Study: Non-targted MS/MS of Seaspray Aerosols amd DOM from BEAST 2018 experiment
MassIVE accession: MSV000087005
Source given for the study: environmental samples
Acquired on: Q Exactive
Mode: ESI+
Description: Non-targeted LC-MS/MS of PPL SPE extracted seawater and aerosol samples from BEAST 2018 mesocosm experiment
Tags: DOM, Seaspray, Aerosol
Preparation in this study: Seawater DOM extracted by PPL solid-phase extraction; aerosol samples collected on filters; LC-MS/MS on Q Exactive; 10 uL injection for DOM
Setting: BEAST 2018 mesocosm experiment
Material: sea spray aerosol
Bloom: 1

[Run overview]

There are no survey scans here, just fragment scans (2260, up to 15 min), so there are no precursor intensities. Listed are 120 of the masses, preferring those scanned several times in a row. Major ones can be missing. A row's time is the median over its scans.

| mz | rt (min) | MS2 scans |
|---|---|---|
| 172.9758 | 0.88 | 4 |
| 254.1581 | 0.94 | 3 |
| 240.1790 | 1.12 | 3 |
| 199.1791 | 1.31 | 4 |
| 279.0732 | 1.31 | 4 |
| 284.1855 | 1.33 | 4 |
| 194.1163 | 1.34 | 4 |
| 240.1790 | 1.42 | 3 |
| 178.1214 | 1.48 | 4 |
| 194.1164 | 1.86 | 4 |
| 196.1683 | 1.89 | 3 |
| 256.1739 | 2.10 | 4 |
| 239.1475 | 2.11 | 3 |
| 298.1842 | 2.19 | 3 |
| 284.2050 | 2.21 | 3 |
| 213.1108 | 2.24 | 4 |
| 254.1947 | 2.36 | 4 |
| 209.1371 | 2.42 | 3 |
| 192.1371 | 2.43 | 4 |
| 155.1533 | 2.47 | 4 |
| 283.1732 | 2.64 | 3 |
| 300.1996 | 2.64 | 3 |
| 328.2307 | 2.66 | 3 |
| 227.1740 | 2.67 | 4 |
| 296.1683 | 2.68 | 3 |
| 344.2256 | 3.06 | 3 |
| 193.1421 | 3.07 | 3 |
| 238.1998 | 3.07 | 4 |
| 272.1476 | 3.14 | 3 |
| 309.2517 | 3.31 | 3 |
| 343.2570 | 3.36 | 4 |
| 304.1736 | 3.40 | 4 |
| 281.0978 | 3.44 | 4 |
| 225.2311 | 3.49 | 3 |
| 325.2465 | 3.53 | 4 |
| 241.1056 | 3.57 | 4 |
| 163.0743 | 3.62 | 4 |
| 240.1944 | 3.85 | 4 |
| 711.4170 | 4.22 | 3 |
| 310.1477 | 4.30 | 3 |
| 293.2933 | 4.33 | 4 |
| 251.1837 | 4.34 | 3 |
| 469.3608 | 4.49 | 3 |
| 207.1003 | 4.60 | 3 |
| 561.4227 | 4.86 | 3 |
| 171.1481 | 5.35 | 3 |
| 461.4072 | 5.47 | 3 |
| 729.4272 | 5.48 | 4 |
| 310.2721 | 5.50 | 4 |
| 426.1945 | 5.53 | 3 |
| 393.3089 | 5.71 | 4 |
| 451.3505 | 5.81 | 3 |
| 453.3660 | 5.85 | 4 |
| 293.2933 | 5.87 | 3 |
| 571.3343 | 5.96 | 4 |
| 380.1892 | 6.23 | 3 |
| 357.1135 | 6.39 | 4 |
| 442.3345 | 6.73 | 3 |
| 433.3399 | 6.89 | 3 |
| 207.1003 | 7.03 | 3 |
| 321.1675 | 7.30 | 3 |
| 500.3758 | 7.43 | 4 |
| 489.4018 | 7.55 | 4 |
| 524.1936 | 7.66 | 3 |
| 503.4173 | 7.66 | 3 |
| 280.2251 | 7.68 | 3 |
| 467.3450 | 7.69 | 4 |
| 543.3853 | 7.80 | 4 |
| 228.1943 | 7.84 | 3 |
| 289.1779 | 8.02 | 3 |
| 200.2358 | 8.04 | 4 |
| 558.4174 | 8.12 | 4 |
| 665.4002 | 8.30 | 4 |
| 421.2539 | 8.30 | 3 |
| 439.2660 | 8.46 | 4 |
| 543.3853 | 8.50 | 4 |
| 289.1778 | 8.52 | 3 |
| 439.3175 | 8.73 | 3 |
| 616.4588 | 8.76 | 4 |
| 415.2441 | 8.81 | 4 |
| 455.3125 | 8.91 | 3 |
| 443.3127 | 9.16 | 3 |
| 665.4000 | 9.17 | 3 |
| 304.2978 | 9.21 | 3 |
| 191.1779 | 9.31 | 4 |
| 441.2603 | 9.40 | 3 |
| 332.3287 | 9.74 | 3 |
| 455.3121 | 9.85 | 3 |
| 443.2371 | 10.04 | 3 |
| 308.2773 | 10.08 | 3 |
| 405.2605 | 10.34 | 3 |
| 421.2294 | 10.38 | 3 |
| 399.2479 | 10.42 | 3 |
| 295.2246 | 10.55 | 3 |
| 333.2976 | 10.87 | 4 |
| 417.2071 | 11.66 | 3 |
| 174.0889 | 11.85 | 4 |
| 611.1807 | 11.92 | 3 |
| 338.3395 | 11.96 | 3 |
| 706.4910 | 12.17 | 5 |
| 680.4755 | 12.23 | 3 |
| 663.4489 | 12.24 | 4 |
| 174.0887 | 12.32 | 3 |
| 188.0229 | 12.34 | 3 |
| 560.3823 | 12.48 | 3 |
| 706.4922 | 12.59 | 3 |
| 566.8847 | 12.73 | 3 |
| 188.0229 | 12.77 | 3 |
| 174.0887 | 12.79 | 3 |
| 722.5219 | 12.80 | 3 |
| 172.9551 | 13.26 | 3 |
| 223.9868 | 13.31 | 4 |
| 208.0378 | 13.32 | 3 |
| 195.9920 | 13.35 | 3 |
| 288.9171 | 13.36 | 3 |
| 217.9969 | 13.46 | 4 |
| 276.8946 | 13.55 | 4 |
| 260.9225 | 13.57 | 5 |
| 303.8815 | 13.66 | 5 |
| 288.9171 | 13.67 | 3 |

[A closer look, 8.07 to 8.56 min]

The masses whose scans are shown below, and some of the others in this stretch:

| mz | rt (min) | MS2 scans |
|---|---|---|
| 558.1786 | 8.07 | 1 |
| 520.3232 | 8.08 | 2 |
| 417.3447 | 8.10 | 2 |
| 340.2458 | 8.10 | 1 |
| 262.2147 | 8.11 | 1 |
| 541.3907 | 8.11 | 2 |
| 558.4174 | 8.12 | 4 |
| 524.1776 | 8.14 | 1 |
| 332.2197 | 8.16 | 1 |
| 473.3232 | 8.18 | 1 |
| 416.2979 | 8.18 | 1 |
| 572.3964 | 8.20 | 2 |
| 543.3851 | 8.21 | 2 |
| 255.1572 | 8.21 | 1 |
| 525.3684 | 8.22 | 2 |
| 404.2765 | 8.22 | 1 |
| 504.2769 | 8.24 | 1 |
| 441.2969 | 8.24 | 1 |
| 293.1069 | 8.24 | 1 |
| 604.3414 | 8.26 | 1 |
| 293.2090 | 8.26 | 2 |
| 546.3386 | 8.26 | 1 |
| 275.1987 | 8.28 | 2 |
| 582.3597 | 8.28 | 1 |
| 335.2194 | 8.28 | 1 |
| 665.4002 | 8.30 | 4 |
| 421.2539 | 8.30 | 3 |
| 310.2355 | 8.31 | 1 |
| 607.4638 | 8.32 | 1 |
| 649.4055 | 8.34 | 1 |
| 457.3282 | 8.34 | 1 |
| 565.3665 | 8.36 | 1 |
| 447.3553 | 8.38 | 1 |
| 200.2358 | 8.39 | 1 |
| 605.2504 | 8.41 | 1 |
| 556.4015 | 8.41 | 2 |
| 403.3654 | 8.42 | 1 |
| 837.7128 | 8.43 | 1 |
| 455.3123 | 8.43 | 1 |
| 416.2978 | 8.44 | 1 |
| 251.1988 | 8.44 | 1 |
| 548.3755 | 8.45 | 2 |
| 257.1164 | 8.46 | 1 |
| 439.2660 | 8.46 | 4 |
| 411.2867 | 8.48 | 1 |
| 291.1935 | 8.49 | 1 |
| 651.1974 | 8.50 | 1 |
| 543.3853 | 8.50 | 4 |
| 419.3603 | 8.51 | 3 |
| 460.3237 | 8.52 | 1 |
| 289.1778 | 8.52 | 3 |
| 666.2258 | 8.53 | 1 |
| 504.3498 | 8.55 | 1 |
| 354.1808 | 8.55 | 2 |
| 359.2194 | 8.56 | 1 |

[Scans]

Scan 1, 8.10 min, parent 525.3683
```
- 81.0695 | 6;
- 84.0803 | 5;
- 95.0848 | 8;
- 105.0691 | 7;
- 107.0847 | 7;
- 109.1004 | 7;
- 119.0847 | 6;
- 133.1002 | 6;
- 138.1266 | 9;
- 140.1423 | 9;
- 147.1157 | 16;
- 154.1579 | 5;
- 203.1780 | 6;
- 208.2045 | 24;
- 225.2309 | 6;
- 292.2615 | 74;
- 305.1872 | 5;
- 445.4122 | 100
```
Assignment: Ion formula probably C29H53N2O4S+. Confidence 0.59.
Peak assignments:
- 81.0695 C6H9+
- 84.0803 C5H10N+
- 95.0848 C7H11+
- 105.0691 C8H9+
- 107.0847 C8H11+
- 109.1004 C8H13+
- 119.0847 C9H11+
- 133.1002 C10H13+
- 138.1266 C9H16N+
- 140.1423 C9H18N+
- 147.1157 C11H15+
- 154.1579 C10H20N+
- 203.1780 C15H23+
- 208.2045 C14H26N+
- 225.2309 C14H29N2+
- 292.2615 C19H34NO+
- 305.1872 C14H29N2O3S+
- 445.4122 C29H53N2O+ (SO3 lost)

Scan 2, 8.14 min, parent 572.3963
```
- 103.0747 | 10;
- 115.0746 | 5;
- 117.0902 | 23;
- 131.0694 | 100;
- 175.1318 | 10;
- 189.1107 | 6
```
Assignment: Likely formula C27H54O11 ([M+NH4]+, ion C27H58NO11+). Confidence 0.99. Class: Organooxygen compounds.
Candidates for C27H54O11 [M+NH4]+, with the chance of each:
- CC(O)COC(C)COC(C)COC(C)COC(C)COC(C)COC(C)COC(C)COC(C)C(=O)O (in silico) 21%
- CC(O)COC(C)COC(C)COC(C)C(=O)OC(C)COC(C)COC(C)COC(C)COC(C)CO 6%
- CC(O)COC(C)COC(C)COC(C)COC(C)COC(C)COC(C)COC(C)COCCC(=O)O 4%
- not listed 69%
Peak assignments:
- 103.0747 C5H11O2+
- 115.0746 C6H11O2+
- 117.0902 C6H13O2+
- 131.0694 C6H11O3+
- 175.1318 C9H19O3+
- 189.1107 C9H17O4+

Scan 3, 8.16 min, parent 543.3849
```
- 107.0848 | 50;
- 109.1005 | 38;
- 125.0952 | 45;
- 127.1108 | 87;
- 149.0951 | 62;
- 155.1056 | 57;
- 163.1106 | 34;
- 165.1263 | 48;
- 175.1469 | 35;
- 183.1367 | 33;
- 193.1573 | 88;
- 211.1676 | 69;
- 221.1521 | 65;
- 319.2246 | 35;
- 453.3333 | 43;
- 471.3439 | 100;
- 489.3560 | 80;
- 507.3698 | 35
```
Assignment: Likely formula C30H54O8 ([M+H]+, ion C30H55O8+). Confidence 0.93. Class: Prenol lipids.
Peak assignments:
- 107.0848 C8H11+
- 109.1005 C8H13+
- 125.0952 C8H13O+
- 127.1108 C8H15O+
- 149.0951 C10H13O+
- 155.1056 C9H15O2+
- 163.1106 C11H15O+
- 165.1263 C11H17O+
- 175.1469 C13H19+
- 183.1367 C11H19O2+
- 193.1573 C13H21O+
- 211.1676 C13H23O2+
- 221.1521 C14H21O2+
- 453.3333 C30H45O3+
- 471.3439 C30H47O4+

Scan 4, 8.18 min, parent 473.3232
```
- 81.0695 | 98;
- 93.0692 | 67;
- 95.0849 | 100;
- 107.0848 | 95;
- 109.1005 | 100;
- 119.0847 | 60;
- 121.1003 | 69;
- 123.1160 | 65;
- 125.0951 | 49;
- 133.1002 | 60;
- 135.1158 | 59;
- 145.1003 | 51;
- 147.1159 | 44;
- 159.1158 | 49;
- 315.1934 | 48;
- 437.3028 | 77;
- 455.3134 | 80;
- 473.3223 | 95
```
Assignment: Ion formula C29H45O5+; adduct and structure open. Confidence 1.00.
Peak assignments:
- 81.0695 C6H9+
- 93.0692 C7H9+
- 95.0849 C7H11+
- 107.0848 C8H11+
- 109.1005 C8H13+
- 119.0847 C9H11+
- 121.1003 C9H13+
- 123.1160 C9H15+
- 125.0951 C8H13O+
- 133.1002 C10H13+
- 135.1158 C10H15+
- 145.1003 C11H13+
- 147.1159 C11H15+
- 159.1158 C12H15+
- 315.1934 C20H27O3+
- 437.3028 C29H41O3+ (2 H2O lost)
- 455.3134 C29H43O4+ (H2O lost)
- 473.3223 C29H45O5+ precursor

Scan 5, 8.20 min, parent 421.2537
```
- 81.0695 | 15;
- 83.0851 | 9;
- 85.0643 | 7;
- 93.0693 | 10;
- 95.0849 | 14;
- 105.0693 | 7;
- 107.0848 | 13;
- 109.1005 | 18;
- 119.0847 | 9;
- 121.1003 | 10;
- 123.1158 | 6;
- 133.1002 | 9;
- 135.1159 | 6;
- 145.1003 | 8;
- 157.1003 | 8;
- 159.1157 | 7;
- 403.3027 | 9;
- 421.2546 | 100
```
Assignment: Likely formula C22H38O6 ([M+Na]+, ion C22H38NaO6+). This ion alone may not settle the call. Confidence 0.91.
Peak assignments:
- 81.0695 C6H9+
- 83.0851 C6H11+
- 85.0643 C5H9O+
- 93.0693 C7H9+
- 95.0849 C7H11+
- 105.0693 C8H9+
- 107.0848 C8H11+
- 109.1005 C8H13+
- 119.0847 C9H11+
- 121.1003 C9H13+
- 123.1158 C9H15+
- 133.1002 C10H13+
- 135.1159 C10H15+
- 145.1003 C11H13+
- 157.1003 C12H13+
- 159.1157 C12H15+
- 421.2546 C22H38NaO6+ precursor

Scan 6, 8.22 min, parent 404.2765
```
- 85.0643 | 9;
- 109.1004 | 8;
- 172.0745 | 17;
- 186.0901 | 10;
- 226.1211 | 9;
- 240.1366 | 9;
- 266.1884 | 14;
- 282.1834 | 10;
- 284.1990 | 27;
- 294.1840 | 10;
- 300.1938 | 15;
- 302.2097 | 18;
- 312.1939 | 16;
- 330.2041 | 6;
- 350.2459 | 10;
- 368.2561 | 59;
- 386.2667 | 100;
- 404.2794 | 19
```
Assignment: Likely formula C24H37NO4 ([M+H]+, ion C24H38NO4+). Confidence 0.95.
Peak assignments:
- 85.0643 C5H9O+
- 109.1004 C8H13+
- 172.0745 C11H10NO+
- 186.0901 C12H12NO+
- 284.1990 C19H26NO+
- 300.1938 C19H26NO2+
- 302.2097 C19H28NO2+
- 330.2041 C20H28NO3+ (C4H10O lost)
- 350.2459 C24H32NO+ (3 H2O lost)
- 368.2561 C24H34NO2+ (2 H2O lost)
- 386.2667 C24H36NO3+ (H2O lost)
- 404.2794 C24H38NO4+ precursor

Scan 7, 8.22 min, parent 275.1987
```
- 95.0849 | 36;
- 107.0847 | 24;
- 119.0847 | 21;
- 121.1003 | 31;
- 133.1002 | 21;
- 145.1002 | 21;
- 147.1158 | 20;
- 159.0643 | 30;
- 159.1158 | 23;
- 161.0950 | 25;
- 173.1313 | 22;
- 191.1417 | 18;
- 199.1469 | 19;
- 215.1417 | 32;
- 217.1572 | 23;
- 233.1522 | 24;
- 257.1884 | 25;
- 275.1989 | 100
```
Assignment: Ion formula C18H27O2+; adduct and structure open. Confidence 1.00.
Peak assignments:
- 95.0849 C7H11+
- 107.0847 C8H11+
- 119.0847 C9H11+
- 121.1003 C9H13+
- 133.1002 C10H13+
- 145.1002 C11H13+
- 147.1158 C11H15+
- 159.1158 C12H15+
- 161.0950 C11H13O+
- 173.1313 C13H17+
- 191.1417 C13H19O+ (C5H8O lost)
- 199.1469 C15H19+ (C3H8O2 lost)
- 215.1417 C15H19O+ (C3H8O lost)
- 217.1572 C15H21O+ (C3H6O lost)
- 233.1522 C15H21O2+ (C3H6 lost)
- 257.1884 C18H25O+ (H2O lost)
- 275.1989 C18H27O2+ precursor

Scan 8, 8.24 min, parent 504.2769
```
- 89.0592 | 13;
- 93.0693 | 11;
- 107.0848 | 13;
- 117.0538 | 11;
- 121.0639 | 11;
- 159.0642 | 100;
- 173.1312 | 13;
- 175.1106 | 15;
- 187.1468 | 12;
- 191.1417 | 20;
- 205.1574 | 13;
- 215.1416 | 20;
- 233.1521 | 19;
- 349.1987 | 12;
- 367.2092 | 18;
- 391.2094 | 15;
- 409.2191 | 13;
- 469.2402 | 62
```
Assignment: Likely formula C24H38O10 ([M+NH4]+, ion C24H42NO10+). Confidence 0.99.
Peak assignments:
- 89.0592 C4H9O2+
- 93.0693 C7H9+
- 107.0848 C8H11+
- 117.0538 C5H9O3+
- 121.0639 C8H9O+
- 159.0642 C7H11O4+
- 173.1312 C13H17+
- 175.1106 C12H15O+
- 187.1468 C14H19+
- 191.1417 C13H19O+
- 205.1574 C14H21O+
- 215.1416 C15H19O+
- 233.1521 C15H21O2+
- 367.2092 C20H31O6+
- 391.2094 C22H31O6+
- 409.2191 C22H33O7+
- 469.2402 C24H37O9+ (H2O + NH3 lost)

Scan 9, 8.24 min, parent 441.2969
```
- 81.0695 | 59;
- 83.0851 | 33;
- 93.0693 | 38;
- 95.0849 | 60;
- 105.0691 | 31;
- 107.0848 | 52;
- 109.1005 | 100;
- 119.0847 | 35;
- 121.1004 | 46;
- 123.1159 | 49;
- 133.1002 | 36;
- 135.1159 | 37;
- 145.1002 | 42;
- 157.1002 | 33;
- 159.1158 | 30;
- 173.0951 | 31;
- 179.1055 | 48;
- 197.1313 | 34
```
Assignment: Ion formula C28H41O4+; adduct and structure open. Confidence 0.98.
Peak assignments:
- 81.0695 C6H9+
- 83.0851 C6H11+
- 93.0693 C7H9+
- 95.0849 C7H11+
- 105.0691 C8H9+
- 107.0848 C8H11+
- 109.1005 C8H13+
- 119.0847 C9H11+
- 121.1004 C9H13+
- 123.1159 C9H15+
- 133.1002 C10H13+
- 135.1159 C10H15+
- 145.1002 C11H13+
- 157.1002 C12H13+
- 159.1158 C12H15+
- 173.0951 C12H13O+
- 179.1055 C11H15O2+
- 197.1313 C15H17+

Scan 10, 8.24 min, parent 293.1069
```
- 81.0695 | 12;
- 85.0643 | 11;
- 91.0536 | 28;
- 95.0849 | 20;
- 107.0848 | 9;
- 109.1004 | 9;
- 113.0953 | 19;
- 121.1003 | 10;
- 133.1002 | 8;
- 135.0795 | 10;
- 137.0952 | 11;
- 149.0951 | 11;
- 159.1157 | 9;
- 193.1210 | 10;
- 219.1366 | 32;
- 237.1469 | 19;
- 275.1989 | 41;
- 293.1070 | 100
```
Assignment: Fragments with one fitting formula: 91.0536 C7H7+, 85.0643 C5H9O+, 81.0695 C6H9+. Possible markers: 91.0536 (benzyl or tropylium). No formula scored well. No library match.

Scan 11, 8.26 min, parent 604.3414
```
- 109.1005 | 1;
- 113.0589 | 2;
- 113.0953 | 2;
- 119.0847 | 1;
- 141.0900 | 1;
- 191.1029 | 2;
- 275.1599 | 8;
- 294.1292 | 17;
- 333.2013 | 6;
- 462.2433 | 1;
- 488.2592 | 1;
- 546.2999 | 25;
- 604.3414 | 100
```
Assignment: Ion formula C31H51NNaO9+; adduct and structure open. This ion alone may not settle the call. Confidence 0.91.
Peak assignments:
- 113.0589 C6H9O2+
- 113.0953 C7H13O+
- 141.0900 C8H13O2+
- 191.1029 C10H16NaO2+
- 275.1599 C15H24NaO3+
- 294.1292 C13H21NNaO5+
- 333.2013 C18H30NaO4+
- 462.2433 C23H37NNaO7+
- 546.2999 C28H45NNaO8+ (C3H6O lost)
- 604.3414 C31H51NNaO9+ precursor

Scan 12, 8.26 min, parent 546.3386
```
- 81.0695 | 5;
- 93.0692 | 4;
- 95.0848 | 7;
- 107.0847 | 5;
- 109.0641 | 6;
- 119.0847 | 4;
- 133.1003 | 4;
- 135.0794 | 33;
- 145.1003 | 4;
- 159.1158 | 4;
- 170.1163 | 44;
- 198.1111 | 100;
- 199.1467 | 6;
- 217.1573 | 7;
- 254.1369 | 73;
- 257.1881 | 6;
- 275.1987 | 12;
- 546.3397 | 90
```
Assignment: The ion is best explained as C31H48NO7+.
Peak assignments:
- 81.0695 C6H9+
- 93.0692 C7H9+
- 95.0848 C7H11+
- 107.0847 C8H11+
- 109.0641 C7H9O+
- 119.0847 C9H11+
- 133.1003 C10H13+
- 135.0794 C9H11O+
- 145.1003 C11H13+
- 159.1158 C12H15+
- 170.1163 C9H16NO2+
- 198.1111 C10H16NO3+
- 199.1467 C15H19+
- 217.1573 C15H21O+
- 254.1369 C13H20NO4+
- 257.1881 C18H25O+
- 275.1987 C18H27O2+
- 546.3397 C31H48NO7+ precursor

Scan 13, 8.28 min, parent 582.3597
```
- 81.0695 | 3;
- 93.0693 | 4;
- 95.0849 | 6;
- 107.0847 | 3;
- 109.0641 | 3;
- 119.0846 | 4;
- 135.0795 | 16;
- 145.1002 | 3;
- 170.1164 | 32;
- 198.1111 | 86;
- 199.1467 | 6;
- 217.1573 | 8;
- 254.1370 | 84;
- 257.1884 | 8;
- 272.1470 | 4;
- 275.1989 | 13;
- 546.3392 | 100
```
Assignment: Ion formula C31H52NO9+; adduct and structure open. Confidence 0.93.
Peak assignments:
- 95.0849 C7H11+
- 135.0795 C9H11O+
- 170.1164 C9H16NO2+
- 198.1111 C10H16NO3+
- 199.1467 C15H19+
- 217.1573 C15H21O+
- 254.1370 C13H20NO4+
- 257.1884 C18H25O+
- 272.1470 C13H22NO5+
- 275.1989 C18H27O2+
- 546.3392 C31H48NO7+ (2 H2O lost)

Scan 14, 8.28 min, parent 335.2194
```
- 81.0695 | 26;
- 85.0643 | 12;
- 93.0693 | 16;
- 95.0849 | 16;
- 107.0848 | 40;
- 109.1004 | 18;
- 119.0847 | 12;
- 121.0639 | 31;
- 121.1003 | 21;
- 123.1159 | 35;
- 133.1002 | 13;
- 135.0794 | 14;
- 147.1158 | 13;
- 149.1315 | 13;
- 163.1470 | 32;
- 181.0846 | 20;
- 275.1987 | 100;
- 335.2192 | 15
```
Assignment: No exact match. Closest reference: FA 18:2;O3 ([M+H-2H2O]+ 293.2111), shifted by +42.0106 (+C2H2O). Ion formula C20H31O4+. Probably an acetyl group added; the site is not known. Treat the relationship as a lead only.
Peak assignments:
- 81.0695 C6H9+
- 93.0693 C7H9+
- 95.0849 C7H11+
- 107.0848 C8H11+
- 109.1004 C8H13+
- 119.0847 C9H11+
- 121.0639 C8H9O+
- 121.1003 C9H13+
- 123.1159 C9H15+
- 133.1002 C10H13+
- 135.0794 C9H11O+
- 147.1158 C11H15+
- 149.1315 C11H17+
- 275.1987 C18H27O2+ (C2H4O2 lost)
- 335.2192 C20H31O4+ precursor

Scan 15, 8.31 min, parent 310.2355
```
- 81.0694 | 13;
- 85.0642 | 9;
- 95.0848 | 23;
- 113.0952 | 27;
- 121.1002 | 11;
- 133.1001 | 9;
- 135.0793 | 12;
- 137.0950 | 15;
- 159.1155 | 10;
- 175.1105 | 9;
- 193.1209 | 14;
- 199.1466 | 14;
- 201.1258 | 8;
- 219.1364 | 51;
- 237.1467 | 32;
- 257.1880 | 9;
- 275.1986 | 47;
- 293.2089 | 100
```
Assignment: Likely formula C18H28O3 ([M+NH4]+, ion C18H32NO3+). Confidence 0.88.
Peak assignments:
- 81.0694 C6H9+
- 85.0642 C5H9O+
- 95.0848 C7H11+
- 113.0952 C7H13O+
- 121.1002 C9H13+
- 133.1001 C10H13+
- 135.0793 C9H11O+
- 137.0950 C9H13O+
- 159.1155 C12H15+
- 193.1209 C12H17O2+
- 199.1466 C15H19+
- 237.1467 C14H21O3+ (C4H11N lost)
- 257.1880 C18H25O+ (2 H2O + NH3 lost)
- 275.1986 C18H27O2+ (H2O + NH3 lost)
- 293.2089 C18H29O3+ (NH3 lost)

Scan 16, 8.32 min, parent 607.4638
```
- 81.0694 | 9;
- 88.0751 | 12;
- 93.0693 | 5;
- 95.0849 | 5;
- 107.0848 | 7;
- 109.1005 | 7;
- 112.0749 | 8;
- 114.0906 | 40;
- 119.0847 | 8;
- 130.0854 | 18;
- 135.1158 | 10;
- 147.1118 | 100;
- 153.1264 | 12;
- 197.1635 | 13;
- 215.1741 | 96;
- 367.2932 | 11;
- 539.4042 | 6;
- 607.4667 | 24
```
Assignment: Tentative formulas, best first: C35H63N2O6+, score 0.75. Under C35H63N2O6+: assigned product ions: 367.2932 C21H39N2O3+, 215.1741 C11H23N2O2+, 197.1635 C11H21N2O+, 153.1264 C10H17O+, 147.1118 C6H15N2O2+, 135.1158 C10H15+, 130.0854 C6H12NO2+, 119.0847 C9H11+, 114.0906 C6H12NO+, 112.0749 C6H10NO+, 109.1005 C8H13+, 107.0848 C8H11+, 95.0849 C7H11+, 93.0693 C7H9+, 88.0751 C4H10NO+, 81.0694 C6H9+. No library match.

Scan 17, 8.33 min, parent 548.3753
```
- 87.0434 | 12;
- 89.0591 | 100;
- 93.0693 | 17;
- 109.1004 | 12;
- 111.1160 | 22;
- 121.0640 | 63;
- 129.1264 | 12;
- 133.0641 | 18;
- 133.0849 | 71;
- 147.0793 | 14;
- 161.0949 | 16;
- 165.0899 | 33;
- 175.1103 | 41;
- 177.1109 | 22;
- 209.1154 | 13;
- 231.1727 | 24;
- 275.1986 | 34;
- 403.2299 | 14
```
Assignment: Likely formula C28H50O9 ([M+NH4]+, ion C28H54NO9+). Confidence 0.99.
Peak assignments:
- 87.0434 C4H7O2+
- 89.0591 C4H9O2+
- 93.0693 C7H9+
- 109.1004 C8H13+
- 111.1160 C8H15+
- 121.0640 C8H9O+
- 129.1264 C8H17O+
- 133.0641 C9H9O+
- 133.0849 C6H13O3+
- 147.0793 C10H11O+
- 161.0949 C11H13O+
- 165.0899 C10H13O2+
- 175.1103 C12H15O+
- 177.1109 C8H17O4+
- 209.1154 C12H17O3+
- 231.1727 C16H23O+
- 275.1986 C18H27O2+
- 403.2299 C20H35O8+

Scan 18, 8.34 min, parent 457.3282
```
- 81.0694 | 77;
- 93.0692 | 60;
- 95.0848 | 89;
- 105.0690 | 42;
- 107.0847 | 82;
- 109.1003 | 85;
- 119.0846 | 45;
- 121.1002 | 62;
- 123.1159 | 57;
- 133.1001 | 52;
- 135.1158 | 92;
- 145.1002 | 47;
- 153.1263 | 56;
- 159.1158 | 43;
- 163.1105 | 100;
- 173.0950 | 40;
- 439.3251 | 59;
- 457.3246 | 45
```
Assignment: Likely formula C29H44O4 ([M+H]+, ion C29H45O4+). Confidence 0.78.
Peak assignments:
- 81.0694 C6H9+
- 93.0692 C7H9+
- 95.0848 C7H11+
- 105.0690 C8H9+
- 107.0847 C8H11+
- 109.1003 C8H13+
- 119.0846 C9H11+
- 121.1002 C9H13+
- 123.1159 C9H15+
- 133.1001 C10H13+
- 135.1158 C10H15+
- 145.1002 C11H13+
- 153.1263 C10H17O+
- 159.1158 C12H15+
- 163.1105 C11H15O+
- 173.0950 C12H13O+
- 457.3246 C29H45O4+ precursor

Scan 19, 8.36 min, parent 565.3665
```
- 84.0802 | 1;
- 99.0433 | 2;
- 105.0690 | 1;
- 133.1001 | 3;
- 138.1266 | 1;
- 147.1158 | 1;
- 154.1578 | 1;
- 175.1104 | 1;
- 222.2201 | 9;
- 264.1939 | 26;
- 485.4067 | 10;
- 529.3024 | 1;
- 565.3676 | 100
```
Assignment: Ion formula C30H54NaO8+; adduct and structure open. This ion alone may not settle the call.

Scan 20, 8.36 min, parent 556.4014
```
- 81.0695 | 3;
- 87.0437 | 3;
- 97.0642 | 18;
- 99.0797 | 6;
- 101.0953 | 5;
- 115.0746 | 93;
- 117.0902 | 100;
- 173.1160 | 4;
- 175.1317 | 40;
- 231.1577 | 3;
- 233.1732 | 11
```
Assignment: Likely formula C27H54O10 ([M+NH4]+, ion C27H58NO10+). Confidence 0.96.
Peak assignments:
- 97.0642 C6H9O+
- 99.0797 C6H11O+
- 101.0953 C6H13O+
- 115.0746 C6H11O2+
- 117.0902 C6H13O2+
- 173.1160 C9H17O3+
- 175.1317 C9H19O3+
- 233.1732 C12H25O4+

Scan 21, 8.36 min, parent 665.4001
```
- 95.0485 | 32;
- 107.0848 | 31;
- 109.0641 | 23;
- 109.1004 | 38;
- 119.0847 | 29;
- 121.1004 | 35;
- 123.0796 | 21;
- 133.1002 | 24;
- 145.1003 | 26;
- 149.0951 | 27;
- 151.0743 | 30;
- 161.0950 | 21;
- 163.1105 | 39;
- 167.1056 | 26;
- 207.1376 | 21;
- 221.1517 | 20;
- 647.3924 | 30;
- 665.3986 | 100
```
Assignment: C40H57O8+ fits the precursor's mass; [M+H]+ of C40H56O8. Structure not assigned.
Peak assignments:
- 95.0485 C6H7O+
- 107.0848 C8H11+
- 109.0641 C7H9O+
- 109.1004 C8H13+
- 119.0847 C9H11+
- 121.1004 C9H13+
- 123.0796 C8H11O+
- 133.1002 C10H13+
- 145.1003 C11H13+
- 149.0951 C10H13O+
- 151.0743 C9H11O2+
- 161.0950 C11H13O+
- 163.1105 C11H15O+
- 167.1056 C10H15O2+
- 221.1517 C14H21O2+
- 665.3986 C40H57O8+ precursor

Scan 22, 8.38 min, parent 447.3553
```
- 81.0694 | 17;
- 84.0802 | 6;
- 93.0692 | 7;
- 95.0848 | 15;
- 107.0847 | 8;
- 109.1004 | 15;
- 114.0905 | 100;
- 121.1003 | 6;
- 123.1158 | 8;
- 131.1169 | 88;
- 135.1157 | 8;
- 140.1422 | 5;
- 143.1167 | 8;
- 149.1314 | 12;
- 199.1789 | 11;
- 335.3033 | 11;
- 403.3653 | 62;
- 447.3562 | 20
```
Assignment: Likely formula C27H46N2O3 ([M+H]+, ion C27H47N2O3+). Confidence 0.98. Class: Prenol lipids.
Peak assignments:
- 81.0694 C6H9+
- 84.0802 C5H10N+
- 93.0692 C7H9+
- 95.0848 C7H11+
- 107.0847 C8H11+
- 109.1004 C8H13+
- 114.0905 C6H12NO+
- 121.1003 C9H13+
- 123.1158 C9H15+
- 131.1169 C6H15N2O+
- 135.1157 C10H15+
- 140.1422 C9H18N+
- 143.1167 C7H15N2O+
- 149.1314 C11H17+
- 199.1789 C11H23N2O+
- 335.3033 C21H39N2O+
- 403.3653 C26H47N2O+ (CO2 lost)
- 447.3562 C27H47N2O3+ precursor

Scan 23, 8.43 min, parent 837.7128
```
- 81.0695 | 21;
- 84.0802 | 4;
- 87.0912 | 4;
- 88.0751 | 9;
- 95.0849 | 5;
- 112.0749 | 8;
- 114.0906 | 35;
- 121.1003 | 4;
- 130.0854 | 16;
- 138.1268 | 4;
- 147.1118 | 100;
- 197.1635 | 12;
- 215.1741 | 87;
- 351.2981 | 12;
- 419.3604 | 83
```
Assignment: The ion at 419.3604 would be the monomer if this is a proton-bound dimer. Fragments with one fitting formula: 147.1118 C6H15N2O2+, 130.0854 C6H12NO2+, 114.0906 C6H12NO+, 112.0749 C6H10NO+, 95.0849 C7H11+, 88.0751 C4H10NO+, 81.0695 C6H9+. No formula scored well. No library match.

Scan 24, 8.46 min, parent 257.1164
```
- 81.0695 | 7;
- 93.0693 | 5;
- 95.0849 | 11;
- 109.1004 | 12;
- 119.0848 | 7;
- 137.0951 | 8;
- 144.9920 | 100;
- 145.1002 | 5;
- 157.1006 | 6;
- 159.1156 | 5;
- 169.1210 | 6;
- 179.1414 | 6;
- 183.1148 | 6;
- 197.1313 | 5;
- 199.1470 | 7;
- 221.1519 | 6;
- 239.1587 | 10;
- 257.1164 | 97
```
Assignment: Ion formula probably C11H22NaO3S+. Confidence 0.59.
Peak assignments:
- 81.0695 C6H9+
- 93.0693 C7H9+
- 95.0849 C7H11+
- 109.1004 C8H13+
- 119.0848 C9H11+
- 137.0951 C9H13O+
- 144.9920 C3H6NaO3S+
- 145.1002 C11H13+
- 169.1210 C10H17O2+
- 257.1164 C11H22NaO3S+ precursor

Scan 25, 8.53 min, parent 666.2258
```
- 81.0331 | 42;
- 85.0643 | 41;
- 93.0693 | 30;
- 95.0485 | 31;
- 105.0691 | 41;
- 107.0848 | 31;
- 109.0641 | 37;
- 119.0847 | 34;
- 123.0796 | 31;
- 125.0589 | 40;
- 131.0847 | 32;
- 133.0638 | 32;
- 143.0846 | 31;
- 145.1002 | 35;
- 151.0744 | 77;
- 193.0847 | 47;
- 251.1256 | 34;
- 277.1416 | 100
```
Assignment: Fragments with one fitting formula: 151.0744 C9H11O2+, 145.1002 C11H13+, 143.0846 C11H11+, 131.0847 C10H11+, 125.0589 C7H9O2+, 123.0796 C8H11O+, 119.0847 C9H11+, 109.0641 C7H9O+, 107.0848 C8H11+, 105.0691 C8H9+, 95.0485 C6H7O+, 93.0693 C7H9+, 85.0643 C5H9O+, 81.0331 C5H5O+. Tentative formulas, best first: C20H44NO23+, score 0.14; C31H41NO13P+, score 0.13. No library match.

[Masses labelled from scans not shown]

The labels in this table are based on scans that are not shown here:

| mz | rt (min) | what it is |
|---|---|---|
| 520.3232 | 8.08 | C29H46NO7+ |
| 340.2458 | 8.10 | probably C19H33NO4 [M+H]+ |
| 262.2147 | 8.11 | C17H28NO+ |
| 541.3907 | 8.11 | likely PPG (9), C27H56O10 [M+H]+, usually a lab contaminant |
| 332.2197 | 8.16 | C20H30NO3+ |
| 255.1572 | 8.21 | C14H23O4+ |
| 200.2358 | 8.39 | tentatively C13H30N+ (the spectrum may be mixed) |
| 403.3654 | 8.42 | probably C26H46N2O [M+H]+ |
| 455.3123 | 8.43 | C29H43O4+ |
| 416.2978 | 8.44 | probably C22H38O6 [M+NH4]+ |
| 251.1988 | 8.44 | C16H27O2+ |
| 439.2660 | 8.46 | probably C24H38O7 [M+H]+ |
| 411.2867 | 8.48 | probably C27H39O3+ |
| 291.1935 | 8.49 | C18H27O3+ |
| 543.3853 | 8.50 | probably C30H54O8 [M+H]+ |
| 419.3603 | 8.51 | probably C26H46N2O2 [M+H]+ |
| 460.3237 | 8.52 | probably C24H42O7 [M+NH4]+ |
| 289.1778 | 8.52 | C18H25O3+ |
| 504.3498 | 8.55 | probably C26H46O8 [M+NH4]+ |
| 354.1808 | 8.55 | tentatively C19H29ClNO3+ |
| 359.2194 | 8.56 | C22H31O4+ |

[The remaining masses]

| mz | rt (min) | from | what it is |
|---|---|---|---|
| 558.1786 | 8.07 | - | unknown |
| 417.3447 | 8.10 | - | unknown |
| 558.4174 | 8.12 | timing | probably [M+NH4]+ of the molecule that gives 541.3907 (likely PPG (9)), usually a lab contaminant |
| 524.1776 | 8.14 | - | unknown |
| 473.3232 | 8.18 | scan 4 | C29H45O5+ |
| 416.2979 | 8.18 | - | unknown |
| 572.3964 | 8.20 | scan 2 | probably C27H54O11 [M+NH4]+ |
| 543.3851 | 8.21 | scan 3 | probably C30H54O8 [M+H]+ |
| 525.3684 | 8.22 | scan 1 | tentatively C29H53N2O4S+ |
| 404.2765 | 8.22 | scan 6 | probably C24H37NO4 [M+H]+ |
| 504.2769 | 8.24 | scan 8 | probably C24H38O10 [M+NH4]+ |
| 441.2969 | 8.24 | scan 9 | C28H41O4+ |
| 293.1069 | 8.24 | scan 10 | unknown |
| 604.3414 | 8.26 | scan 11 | probably C31H51NNaO9+ |
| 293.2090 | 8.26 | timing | probably [M+H]+ of the molecule that gives 310.2355 (C18H28O3) |
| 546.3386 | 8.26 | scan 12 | C31H48NO7+ |
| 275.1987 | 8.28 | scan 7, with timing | probably [M+H-H2O]+ of the molecule that gives 310.2355 (C18H28O3) |
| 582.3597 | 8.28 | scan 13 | C31H52NO9+ |
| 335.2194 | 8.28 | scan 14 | C20H31O4+ |
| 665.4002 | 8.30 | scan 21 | probably C40H56O8 [M+H]+ |
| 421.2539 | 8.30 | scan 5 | probably C22H38O6 [M+Na]+ |
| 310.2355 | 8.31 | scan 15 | probably C18H28O3 [M+NH4]+ |
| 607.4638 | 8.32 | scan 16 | unknown |
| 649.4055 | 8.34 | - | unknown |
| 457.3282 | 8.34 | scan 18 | probably C29H44O4 [M+H]+ |
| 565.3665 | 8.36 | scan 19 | probably C30H54NaO8+ |
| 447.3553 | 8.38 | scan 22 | probably C27H46N2O3 [M+H]+ |
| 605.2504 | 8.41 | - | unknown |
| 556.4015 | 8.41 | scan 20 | probably C27H54O10 [M+NH4]+ |
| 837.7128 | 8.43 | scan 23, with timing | probably [2M+H]+ of the molecule that gives 419.3603 (C26H46N2O2) |
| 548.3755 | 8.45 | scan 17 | probably C28H50O9 [M+NH4]+ |
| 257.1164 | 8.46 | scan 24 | tentatively C11H22NaO3S+ |
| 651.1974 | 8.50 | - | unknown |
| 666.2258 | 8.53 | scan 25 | unknown |

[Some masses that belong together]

- At 8.11 min, 2 masses probably come from one molecule, likely PPG (9) (C27H56O10), usually a lab contaminant: 541.3907 [M+H]+ and 558.4174 [M+NH4]+.
- At 8.31 min, 3 masses probably come from one molecule, C18H28O3: 310.2355 [M+NH4]+, 293.2090 [M+H]+ and 275.1987 [M+H-H2O]+.
- At 8.51 min, 2 masses probably come from one molecule, C26H46N2O2: 419.3603 [M+H]+ and 837.7128 [2M+H]+.